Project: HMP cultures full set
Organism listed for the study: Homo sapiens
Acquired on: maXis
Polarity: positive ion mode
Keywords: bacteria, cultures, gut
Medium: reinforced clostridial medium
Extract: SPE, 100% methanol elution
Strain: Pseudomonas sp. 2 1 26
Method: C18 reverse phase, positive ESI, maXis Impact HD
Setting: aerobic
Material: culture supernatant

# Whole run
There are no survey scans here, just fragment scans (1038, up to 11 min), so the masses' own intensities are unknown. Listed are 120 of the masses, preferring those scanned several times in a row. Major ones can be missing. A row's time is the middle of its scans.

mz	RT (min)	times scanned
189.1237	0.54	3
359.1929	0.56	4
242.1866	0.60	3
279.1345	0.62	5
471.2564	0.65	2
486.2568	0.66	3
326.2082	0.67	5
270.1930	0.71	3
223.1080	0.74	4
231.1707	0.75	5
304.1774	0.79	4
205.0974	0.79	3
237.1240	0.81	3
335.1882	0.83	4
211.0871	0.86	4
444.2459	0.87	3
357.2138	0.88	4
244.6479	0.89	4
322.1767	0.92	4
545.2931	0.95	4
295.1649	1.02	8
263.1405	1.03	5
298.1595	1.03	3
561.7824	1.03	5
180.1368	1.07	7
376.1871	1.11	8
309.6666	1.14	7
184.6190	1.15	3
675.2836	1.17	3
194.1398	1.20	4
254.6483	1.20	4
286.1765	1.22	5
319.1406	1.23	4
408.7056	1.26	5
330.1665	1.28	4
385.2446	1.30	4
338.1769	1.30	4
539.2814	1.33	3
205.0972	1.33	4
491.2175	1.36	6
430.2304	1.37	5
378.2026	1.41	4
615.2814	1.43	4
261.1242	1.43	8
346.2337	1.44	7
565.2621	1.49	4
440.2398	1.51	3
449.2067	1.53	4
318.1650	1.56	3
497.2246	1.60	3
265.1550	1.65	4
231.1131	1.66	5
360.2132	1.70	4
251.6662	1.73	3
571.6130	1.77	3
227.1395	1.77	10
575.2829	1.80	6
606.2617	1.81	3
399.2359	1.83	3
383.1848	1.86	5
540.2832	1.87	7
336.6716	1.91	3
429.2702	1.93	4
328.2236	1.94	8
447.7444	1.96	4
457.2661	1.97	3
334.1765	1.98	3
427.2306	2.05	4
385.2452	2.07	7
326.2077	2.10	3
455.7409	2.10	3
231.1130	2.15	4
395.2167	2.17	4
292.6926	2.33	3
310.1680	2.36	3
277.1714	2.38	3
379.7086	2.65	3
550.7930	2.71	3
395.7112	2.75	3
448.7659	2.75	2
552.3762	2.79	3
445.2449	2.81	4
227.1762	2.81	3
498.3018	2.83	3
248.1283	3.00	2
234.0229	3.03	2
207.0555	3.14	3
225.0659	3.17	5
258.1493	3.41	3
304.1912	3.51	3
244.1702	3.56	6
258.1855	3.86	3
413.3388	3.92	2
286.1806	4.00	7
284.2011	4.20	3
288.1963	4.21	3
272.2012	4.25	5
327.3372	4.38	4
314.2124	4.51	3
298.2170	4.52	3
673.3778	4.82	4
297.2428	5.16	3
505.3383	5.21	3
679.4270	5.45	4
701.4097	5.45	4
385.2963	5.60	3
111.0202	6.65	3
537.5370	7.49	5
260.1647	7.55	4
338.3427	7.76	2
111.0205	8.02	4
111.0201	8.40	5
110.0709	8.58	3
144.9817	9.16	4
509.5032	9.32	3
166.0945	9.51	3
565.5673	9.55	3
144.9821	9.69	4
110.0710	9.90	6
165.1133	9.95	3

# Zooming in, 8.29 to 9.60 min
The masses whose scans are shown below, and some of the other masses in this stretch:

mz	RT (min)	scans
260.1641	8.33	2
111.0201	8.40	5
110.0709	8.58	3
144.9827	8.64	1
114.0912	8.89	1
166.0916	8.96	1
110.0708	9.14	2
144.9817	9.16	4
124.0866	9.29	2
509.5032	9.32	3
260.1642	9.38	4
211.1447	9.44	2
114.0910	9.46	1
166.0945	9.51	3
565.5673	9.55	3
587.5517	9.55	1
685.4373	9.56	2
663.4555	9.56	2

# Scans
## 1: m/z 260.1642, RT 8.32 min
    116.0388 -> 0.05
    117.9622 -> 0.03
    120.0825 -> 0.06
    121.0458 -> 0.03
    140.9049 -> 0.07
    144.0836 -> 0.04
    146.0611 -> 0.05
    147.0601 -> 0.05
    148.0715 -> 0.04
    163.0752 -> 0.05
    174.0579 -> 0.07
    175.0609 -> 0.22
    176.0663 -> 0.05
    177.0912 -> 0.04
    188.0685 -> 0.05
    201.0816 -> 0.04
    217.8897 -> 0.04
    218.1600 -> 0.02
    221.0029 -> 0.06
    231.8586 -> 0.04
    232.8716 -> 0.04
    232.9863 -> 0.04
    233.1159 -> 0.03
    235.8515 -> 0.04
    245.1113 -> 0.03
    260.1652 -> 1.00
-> Tentative composition C16H22NO2+.

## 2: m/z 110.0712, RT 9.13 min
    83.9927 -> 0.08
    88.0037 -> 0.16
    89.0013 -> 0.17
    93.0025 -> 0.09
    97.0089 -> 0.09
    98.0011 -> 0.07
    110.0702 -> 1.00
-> Tentative composition C5H8N3+.

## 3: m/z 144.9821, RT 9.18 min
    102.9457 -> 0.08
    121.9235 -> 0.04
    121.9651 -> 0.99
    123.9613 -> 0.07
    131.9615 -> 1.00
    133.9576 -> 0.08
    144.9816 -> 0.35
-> Likely inorganic or metal-containing ion.

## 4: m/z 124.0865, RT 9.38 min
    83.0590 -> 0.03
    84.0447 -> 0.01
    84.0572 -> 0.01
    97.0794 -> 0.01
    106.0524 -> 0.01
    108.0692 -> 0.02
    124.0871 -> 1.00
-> Tentative composition C6H10N3+. A better scan would help confirm this.

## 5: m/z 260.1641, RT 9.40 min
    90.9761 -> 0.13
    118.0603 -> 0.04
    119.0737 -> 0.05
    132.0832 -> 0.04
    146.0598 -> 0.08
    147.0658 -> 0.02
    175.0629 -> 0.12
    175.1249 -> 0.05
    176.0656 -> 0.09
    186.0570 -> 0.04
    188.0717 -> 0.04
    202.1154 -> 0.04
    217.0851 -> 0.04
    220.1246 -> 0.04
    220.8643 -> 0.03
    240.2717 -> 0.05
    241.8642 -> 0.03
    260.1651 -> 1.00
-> Tentative composition C16H22NO2+.

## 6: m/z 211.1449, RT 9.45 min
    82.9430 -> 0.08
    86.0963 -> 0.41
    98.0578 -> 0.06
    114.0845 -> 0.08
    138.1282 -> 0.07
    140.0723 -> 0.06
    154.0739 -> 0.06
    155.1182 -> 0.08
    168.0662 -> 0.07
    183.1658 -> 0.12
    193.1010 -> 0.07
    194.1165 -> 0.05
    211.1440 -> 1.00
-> Likely formula C11H18N2O2 ([M+H]+, ion C11H19N2O2+). A better scan would help confirm this.
Assigned peaks: 86.0963 C5H12N+ | 138.1282 C9H16N+ (C2H3NO2 lost) | 154.0739 C7H10N2O2+• | 155.1182 C8H15N2O+ (C3H4O lost) | 194.1165 C11H16NO2+ (NH3 lost) | 211.1440 C11H19N2O2+ (precursor)
Possible structures for C11H18N2O2 [M+H]+ (probability): Cyclo(proline-leucine), CC(C)CC1NC(=O)C2CCCN2C1=O 31% | not listed 69%

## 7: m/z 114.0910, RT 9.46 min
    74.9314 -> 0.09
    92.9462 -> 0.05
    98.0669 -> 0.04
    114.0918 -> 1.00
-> Tentative composition C6H12NO+. A better scan would help confirm this.

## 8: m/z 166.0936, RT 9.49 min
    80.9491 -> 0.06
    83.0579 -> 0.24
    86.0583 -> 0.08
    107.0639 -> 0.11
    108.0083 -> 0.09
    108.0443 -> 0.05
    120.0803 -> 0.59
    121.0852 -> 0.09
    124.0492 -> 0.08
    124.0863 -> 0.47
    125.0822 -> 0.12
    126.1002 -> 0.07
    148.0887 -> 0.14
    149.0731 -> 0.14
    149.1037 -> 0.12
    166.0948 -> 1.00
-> Small ions: 124.0863 C6H10N3+.

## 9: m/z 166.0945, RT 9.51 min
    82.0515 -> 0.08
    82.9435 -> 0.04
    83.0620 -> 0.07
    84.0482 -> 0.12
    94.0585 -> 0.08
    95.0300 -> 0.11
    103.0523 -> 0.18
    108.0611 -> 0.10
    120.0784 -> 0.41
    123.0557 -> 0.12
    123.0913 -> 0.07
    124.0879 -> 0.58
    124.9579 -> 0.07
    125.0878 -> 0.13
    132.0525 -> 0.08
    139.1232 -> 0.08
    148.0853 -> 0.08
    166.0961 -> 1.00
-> Not annotated.

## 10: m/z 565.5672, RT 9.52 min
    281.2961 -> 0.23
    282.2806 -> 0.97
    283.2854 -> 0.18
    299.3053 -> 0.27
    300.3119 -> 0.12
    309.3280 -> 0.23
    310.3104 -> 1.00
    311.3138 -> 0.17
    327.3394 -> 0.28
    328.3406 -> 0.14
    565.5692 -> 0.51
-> Composition C36H73N2O2+; not identified further. A better scan would help confirm this.

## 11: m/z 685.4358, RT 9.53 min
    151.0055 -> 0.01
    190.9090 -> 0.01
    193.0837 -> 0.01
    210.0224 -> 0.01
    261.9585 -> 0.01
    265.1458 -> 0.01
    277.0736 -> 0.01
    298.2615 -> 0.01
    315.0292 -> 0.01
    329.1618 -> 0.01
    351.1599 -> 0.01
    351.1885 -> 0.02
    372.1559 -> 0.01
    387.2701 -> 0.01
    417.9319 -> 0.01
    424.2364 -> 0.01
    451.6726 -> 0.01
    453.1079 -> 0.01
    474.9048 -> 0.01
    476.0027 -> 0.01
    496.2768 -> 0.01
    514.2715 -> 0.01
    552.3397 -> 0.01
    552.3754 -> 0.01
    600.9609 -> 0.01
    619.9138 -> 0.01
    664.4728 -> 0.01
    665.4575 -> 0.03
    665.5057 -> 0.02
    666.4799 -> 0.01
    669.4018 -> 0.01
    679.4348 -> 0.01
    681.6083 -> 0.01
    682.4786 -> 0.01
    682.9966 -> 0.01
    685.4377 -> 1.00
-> Tentative composition C42H63NaO4P+. A better scan would help confirm this.

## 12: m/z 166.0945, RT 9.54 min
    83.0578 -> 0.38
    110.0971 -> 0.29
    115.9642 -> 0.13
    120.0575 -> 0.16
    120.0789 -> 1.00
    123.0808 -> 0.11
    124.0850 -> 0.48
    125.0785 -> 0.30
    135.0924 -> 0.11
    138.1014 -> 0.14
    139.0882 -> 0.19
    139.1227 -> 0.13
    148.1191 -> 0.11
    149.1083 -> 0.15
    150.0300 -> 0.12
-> No annotation.

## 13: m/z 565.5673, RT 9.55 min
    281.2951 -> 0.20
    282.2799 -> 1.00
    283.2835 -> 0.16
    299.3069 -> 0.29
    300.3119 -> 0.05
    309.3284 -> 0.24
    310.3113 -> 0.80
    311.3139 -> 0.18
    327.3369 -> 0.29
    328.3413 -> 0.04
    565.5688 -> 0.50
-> Likely N-[2-(hexadecanoylamino)ethyl]octadecanamide, CCCCCCCCCCCCCCCCCC(=O)NCCNC(=O)CCCCCCCCCCCCCCC or a close isomer (C36H72N2O2, [M+H]+). Likely class: Fatty Acyls.
Assigned peaks: 281.2951 C18H37N2+ | 282.2799 C18H36NO+ | 310.3113 C20H40NO+ | 327.3369 C20H43N2O+ | 565.5688 C36H73N2O2+ (precursor)

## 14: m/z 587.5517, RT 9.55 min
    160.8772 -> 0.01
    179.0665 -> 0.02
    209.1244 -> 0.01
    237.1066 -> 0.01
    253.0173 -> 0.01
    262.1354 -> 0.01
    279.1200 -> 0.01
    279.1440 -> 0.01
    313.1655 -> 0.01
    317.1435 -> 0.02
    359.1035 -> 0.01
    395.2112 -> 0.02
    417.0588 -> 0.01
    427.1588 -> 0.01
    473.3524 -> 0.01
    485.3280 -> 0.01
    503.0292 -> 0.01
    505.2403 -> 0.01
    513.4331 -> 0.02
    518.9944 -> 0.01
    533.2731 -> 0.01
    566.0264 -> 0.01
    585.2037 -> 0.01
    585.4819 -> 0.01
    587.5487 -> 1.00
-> Composition C36H72N2NaO2+; not identified further. This ion alone may not settle the call.

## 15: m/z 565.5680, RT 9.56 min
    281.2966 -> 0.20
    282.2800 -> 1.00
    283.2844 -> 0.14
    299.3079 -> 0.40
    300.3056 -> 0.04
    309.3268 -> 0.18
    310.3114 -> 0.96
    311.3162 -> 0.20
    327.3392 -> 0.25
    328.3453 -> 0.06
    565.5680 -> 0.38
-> Composition C36H73N2O2+; not identified further. A better scan would help confirm this.

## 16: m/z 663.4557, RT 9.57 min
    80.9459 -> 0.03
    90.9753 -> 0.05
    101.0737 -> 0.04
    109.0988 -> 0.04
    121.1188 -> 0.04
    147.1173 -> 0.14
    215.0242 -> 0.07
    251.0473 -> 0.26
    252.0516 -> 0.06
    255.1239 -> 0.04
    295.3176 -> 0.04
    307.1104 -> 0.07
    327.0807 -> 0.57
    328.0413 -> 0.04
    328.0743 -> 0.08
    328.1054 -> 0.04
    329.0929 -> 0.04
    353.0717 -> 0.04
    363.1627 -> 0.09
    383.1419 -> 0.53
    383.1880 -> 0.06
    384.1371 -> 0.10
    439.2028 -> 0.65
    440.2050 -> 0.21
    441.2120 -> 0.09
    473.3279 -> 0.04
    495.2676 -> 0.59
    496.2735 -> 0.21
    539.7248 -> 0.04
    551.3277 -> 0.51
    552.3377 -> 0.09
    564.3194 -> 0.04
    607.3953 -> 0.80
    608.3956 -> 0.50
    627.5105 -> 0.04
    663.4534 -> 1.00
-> [M+H]+ of C42H63O4P, probably Tris(2,4-di-tert-butylphenyl)phosphate, CC(C)(C)c1ccc(OP(=O)(Oc2ccc(C(C)(C)C)cc2C(C)(C)C)Oc2ccc(C(C)(C)C)cc2C(C)(C)C)c(C(C)(C)C)c1.

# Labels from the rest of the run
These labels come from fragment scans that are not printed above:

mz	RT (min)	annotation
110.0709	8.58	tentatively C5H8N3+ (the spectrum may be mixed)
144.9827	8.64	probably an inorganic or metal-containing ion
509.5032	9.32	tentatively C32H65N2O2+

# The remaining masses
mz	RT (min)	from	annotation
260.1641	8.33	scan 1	tentatively C16H22NO2+
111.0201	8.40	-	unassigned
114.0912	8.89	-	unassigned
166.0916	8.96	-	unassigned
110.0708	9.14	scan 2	tentatively C5H8N3+
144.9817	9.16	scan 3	probably an inorganic or metal-containing ion
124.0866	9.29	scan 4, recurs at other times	tentatively C6H10N3+ (perhaps background, or a peak's tail)
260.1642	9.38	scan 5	tentatively C16H22NO2+
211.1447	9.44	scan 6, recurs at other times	probably C11H18N2O2 [M+H]+ (perhaps background, or a peak's tail)
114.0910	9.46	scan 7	tentatively C6H12NO+
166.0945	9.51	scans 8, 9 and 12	unassigned
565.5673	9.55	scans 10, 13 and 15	likely N-[2-(hexadecanoylamino)ethyl]octadecanamide or an isomer, C36H72N2O2 [M+H]+, usually a lab contaminant
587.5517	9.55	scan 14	probably C36H72N2NaO2+
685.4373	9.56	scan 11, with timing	probably [M+Na]+ of the molecule that gives 663.4555 (likely Tris(2,4-di-tert-butylphenyl)phosphate), usually a lab contaminant
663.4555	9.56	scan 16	likely Tris(2,4-di-tert-butylphenyl)phosphate, C42H63O4P [M+H]+, usually a lab contaminant

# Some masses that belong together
- At 9.56 min, 2 masses probably come from one molecule, likely Tris(2,4-di-tert-butylphenyl)phosphate (C42H63O4P), usually a lab contaminant: 663.4555 [M+H]+ and 685.4373 [M+Na]+.